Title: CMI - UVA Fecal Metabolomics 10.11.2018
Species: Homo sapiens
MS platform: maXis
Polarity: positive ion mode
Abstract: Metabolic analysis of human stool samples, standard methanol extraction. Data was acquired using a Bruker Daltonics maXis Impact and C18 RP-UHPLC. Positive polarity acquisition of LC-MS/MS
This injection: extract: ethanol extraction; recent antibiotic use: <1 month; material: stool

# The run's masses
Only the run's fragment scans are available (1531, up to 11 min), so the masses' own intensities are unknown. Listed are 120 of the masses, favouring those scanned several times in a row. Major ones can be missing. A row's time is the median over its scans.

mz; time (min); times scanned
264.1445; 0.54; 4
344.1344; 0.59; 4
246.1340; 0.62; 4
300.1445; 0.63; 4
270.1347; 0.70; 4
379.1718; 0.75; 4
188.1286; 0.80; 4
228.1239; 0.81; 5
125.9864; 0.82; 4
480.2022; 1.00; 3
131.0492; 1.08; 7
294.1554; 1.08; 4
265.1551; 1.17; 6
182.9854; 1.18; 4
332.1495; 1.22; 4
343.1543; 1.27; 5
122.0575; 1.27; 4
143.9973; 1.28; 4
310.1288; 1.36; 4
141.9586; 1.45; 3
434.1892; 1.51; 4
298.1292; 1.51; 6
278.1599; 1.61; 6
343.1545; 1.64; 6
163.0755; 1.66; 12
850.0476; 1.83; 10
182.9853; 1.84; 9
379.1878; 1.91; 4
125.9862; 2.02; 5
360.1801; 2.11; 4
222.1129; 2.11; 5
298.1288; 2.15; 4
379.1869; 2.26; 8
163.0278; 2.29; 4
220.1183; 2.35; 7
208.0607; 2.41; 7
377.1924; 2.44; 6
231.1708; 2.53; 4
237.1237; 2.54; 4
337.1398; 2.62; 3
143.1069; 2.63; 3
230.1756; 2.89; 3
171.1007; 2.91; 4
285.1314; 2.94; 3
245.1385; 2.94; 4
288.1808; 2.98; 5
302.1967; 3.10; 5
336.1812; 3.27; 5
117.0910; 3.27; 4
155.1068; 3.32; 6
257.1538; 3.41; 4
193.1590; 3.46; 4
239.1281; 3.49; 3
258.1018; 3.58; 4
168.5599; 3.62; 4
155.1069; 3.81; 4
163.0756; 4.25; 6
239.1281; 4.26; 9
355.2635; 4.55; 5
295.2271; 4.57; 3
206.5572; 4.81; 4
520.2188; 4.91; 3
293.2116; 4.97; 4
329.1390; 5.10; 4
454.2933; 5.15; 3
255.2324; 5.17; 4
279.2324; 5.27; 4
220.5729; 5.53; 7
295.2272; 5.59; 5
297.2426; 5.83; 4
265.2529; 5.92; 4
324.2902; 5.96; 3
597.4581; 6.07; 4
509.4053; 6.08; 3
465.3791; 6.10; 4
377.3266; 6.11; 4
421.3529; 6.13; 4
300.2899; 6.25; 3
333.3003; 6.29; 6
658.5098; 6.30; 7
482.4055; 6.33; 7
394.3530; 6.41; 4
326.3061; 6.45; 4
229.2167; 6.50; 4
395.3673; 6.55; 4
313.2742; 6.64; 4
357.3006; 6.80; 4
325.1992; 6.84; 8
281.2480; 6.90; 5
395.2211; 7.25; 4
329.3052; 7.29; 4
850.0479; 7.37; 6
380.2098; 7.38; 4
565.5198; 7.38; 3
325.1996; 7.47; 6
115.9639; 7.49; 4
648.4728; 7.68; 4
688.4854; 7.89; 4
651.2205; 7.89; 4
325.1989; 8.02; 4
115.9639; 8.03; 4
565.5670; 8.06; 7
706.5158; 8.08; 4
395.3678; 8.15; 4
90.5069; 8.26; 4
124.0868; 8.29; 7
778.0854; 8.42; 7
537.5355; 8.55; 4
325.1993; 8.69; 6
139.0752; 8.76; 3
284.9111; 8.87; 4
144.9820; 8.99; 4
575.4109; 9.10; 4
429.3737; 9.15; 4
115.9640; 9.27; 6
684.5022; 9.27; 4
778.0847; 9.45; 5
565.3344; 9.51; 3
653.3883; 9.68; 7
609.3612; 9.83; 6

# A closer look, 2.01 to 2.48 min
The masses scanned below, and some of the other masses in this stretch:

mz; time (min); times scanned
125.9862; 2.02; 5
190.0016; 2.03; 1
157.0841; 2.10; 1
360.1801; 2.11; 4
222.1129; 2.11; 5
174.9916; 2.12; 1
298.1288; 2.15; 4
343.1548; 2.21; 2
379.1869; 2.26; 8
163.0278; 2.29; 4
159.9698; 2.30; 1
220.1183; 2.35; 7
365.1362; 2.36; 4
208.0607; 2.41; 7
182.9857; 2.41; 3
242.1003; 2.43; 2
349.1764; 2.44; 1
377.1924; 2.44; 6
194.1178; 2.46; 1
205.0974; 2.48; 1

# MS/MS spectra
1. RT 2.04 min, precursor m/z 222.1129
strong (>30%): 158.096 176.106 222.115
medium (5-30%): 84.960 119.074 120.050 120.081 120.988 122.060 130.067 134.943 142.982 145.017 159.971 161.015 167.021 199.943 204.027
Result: Ion C12H16NO3+, likely [M+H]+ of C12H15NO3; structure open. Much of the strong signal is not assigned to this ion.

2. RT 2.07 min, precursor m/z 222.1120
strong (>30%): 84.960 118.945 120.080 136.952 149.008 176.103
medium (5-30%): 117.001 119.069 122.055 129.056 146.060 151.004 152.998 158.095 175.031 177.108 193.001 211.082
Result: Ion formula probably C12H16NO3+. A better scan would help confirm this. Much of the strong signal is not assigned to this ion.

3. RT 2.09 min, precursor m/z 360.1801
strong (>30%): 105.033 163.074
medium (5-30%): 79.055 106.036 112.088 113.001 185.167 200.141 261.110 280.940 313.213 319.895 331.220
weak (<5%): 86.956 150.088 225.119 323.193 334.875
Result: Composition C20H26NO5+; not identified further. A better scan would help confirm this.

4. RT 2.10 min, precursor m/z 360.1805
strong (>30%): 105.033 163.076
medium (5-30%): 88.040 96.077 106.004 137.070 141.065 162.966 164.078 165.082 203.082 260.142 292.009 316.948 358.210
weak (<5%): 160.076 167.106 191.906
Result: Composition C20H26NO5+; not identified further. A better scan would help confirm this. Estimated probability 0.97.
Peak assignments:
  88.040 C3H6NO2+
  105.033 C7H5O+
  160.076 C10H10NO+
  163.076 C10H11O2+
  167.106 C10H15O2+

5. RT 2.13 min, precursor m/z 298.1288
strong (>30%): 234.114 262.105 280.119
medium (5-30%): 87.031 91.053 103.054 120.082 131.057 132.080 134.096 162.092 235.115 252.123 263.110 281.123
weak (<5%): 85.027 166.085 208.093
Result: Composition C14H20NO6+; not identified further. A better scan would help confirm this.

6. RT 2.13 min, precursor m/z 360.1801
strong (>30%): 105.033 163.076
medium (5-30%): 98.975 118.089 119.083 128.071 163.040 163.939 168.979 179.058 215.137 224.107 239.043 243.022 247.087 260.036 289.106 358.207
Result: Composition C20H26NO5+; not identified further. A better scan would help confirm this. Estimated probability 0.96.
Peak assignments:
  105.033 C7H5O+
  128.071 C6H10NO2+
  163.076 C10H11O2+
  224.107 C15H14NO+

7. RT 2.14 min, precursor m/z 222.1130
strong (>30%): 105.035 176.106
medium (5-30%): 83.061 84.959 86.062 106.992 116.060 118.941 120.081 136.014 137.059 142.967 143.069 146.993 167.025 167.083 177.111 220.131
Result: Ion formula probably C12H16NO3+. Much of the strong signal is not assigned to this ion.

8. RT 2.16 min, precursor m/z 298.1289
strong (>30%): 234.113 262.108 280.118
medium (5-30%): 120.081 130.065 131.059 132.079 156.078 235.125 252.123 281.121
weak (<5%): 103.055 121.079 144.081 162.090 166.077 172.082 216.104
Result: Ion C14H20NO6+, likely [M+H]+ of C14H19NO6; structure open.

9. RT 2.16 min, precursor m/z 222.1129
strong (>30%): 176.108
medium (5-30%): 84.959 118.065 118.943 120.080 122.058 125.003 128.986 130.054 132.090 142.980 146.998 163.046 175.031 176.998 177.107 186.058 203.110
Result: Composition C12H16NO3+; not identified further. A better scan would help confirm this. Much of the strong signal is not assigned to this ion.

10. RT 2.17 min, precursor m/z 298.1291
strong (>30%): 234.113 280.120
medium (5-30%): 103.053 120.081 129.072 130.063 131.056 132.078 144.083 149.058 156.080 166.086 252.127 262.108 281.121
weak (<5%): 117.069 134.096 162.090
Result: Composition C14H20NO6+; not identified further. A better scan would help confirm this.

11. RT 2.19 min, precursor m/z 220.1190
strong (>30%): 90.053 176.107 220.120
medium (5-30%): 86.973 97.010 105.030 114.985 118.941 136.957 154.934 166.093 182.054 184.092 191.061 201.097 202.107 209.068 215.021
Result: Precursor loses H2O to 202.107.

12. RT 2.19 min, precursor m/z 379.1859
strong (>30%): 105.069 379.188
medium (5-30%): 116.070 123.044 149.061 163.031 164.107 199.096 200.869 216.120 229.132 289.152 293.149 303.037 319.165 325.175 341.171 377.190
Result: Low-mass fragments fit 164.107 C10H14NO+, 123.044 C7H7O2+.

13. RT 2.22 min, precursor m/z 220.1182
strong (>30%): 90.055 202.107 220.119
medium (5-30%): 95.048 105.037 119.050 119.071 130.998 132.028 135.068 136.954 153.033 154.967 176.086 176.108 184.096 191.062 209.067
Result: Ion C9H18NO5+, likely [M+H]+ of C9H17NO5; structure open.

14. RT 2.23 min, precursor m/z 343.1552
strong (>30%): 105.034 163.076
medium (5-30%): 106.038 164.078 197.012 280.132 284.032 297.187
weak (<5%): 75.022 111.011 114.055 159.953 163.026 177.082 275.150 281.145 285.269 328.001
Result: Ion C20H23O5+, likely [M+H]+ of C20H22O5; structure open. A better scan would help confirm this. Estimated probability 0.87.
Peak assignments:
  105.034 C7H5O+
  163.076 C10H11O2+
Structure candidates for C20H22O5 [M+H]+, most likely first:
  Di(propylene glycol) dibenzoate, CC(COCC(C)OC(=O)c1ccccc1)OC(=O)c1ccccc1 (19%)
  not listed (81%)

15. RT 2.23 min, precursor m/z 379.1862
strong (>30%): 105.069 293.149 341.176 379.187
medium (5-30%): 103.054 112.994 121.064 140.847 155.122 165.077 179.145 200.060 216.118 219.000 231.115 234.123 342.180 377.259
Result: Low-mass fragments fit 121.064 C8H9O+.

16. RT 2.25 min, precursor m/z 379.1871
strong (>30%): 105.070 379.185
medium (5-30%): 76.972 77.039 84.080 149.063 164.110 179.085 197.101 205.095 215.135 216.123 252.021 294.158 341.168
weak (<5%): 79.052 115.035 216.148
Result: Low-mass fragments fit 105.070 C8H9+.

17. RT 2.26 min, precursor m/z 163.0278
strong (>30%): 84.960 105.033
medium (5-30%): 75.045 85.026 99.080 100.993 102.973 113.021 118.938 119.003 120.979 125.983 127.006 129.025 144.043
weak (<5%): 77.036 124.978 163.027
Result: Reads as inorganic or metal-containing ion. Estimated probability 0.80.

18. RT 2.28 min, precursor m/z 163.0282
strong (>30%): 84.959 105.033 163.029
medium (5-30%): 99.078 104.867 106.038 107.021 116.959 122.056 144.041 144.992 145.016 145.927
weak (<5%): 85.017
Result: Reads as inorganic or metal-containing ion. Estimated probability 0.80.

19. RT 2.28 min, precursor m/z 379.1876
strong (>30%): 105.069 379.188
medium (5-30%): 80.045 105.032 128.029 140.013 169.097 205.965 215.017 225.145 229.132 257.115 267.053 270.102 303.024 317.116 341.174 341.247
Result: Low-mass fragments fit 169.097 C8H13N2O2+.

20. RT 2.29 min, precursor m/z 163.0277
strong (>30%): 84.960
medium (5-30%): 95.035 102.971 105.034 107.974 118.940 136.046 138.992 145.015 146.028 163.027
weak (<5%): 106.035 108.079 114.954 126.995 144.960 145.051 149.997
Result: Reads as inorganic or metal-containing ion. Estimated probability 0.80.

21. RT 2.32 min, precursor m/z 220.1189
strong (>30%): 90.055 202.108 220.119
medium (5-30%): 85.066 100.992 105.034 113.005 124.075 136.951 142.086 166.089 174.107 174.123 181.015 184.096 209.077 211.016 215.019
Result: [M+H]+ of C9H17NO5, probably pantothenic acid, CC(C)(CO)C(O)C(=O)NCCC(=O)O. Estimated probability 0.81. Class: Organooxygen compounds. A better scan would help confirm this.
Peak assignments:
  85.066 C5H9O+
  90.055 C3H8NO2+
  105.034 C7H5O+
  124.075 C7H10NO+
  142.086 C7H12NO2+ loss of C2H6O3
  184.096 C9H14NO3+ loss of 2 H2O
  202.108 C9H16NO4+ loss of H2O
  220.119 precursor
Structure candidates for C9H17NO5 [M+H]+, most likely first:
  pantothenic acid, CC(C)(CO)C(O)C(=O)NCCC(=O)O (81%)
  not listed (19%)

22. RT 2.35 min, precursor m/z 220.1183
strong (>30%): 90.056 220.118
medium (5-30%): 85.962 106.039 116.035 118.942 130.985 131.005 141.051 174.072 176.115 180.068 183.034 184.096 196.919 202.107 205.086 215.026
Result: Ion C9H18NO5+, likely [M+H]+ of C9H17NO5; structure open.

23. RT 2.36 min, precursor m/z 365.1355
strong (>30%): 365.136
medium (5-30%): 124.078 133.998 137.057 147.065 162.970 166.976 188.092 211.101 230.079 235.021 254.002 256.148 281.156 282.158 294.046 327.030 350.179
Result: Ion formula probably C20H22NaO5+. Another ion of the same compound would help confirm this.

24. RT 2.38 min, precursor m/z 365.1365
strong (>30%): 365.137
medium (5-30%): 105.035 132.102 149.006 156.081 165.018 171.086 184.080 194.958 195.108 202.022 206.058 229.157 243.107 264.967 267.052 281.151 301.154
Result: Composition C20H22NaO5+; not identified further. Another ion of the same compound would help confirm this.

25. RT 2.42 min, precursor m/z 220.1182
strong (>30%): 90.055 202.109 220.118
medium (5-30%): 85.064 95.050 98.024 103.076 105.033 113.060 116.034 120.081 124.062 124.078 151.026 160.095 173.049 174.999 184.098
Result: [M+H]+ of C9H17NO5, probably pantothenic acid, CC(C)(CO)C(O)C(=O)NCCC(=O)O. Estimated probability 0.87. Class: Organooxygen compounds. A better scan would help confirm this.
Peak assignments:
  85.064 C5H9O+
  90.055 C3H8NO2+
  95.050 C6H7O+
  98.024 C4H4NO2+
  103.076 C5H11O2+ (piece *C(O)C(C)(C)CO)
  105.033 C7H5O+
  113.060 C6H9O2+
  116.034 C4H6NO3+ (piece *C(=O)NCCC(=O)O)
  120.081 C8H10N+
  220.118 precursor
Structure candidates for C9H17NO5 [M+H]+, most likely first:
  pantothenic acid, CC(C)(CO)C(O)C(=O)NCCC(=O)O (87%)
  not listed (13%)

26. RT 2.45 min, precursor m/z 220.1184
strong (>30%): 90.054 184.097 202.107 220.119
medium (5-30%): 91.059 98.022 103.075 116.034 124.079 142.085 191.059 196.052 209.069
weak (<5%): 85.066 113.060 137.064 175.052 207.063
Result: [M+H]+ of C9H17NO5, probably pantothenic acid, CC(C)(CO)C(O)C(=O)NCCC(=O)O. Estimated probability 0.90. Class: Organooxygen compounds.
Peak assignments:
  85.066 C5H9O+
  90.054 C3H8NO2+
  103.075 C5H11O2+ (piece *C(O)C(C)(C)CO)
  113.060 C6H9O2+
  116.034 C4H6NO3+ (piece *C(=O)NCCC(=O)O)
  184.097 C9H14NO3+ loss of 2 H2O
  202.107 C9H16NO4+ loss of H2O
  220.119 precursor
Structure candidates for C9H17NO5 [M+H]+, most likely first:
  pantothenic acid, CC(C)(CO)C(O)C(=O)NCCC(=O)O (90%)
  not listed (10%)

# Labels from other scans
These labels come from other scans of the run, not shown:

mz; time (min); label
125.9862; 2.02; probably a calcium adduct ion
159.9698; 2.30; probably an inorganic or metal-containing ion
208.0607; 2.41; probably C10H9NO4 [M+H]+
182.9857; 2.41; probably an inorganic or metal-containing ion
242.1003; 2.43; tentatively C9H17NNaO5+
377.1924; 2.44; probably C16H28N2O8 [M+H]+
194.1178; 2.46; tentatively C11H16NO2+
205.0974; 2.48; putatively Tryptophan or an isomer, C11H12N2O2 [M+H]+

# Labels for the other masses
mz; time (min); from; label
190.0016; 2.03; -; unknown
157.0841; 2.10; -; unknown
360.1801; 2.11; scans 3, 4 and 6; probably C20H26NO5+
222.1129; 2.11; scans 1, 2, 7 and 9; probably C12H15NO3 [M+H]+ (the spectrum may be mixed)
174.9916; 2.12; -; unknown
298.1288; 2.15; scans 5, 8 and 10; probably C14H19NO6 [M+H]+
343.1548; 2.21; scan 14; probably C20H22O5 [M+H]+
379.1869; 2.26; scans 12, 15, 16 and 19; unknown
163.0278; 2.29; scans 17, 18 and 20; probably an inorganic or metal-containing ion
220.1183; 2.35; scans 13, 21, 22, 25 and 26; likely pantothenic acid, C9H17NO5 [M+H]+
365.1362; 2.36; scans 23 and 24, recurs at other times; tentatively C20H22NaO5+ (perhaps background, or a peak's tail)
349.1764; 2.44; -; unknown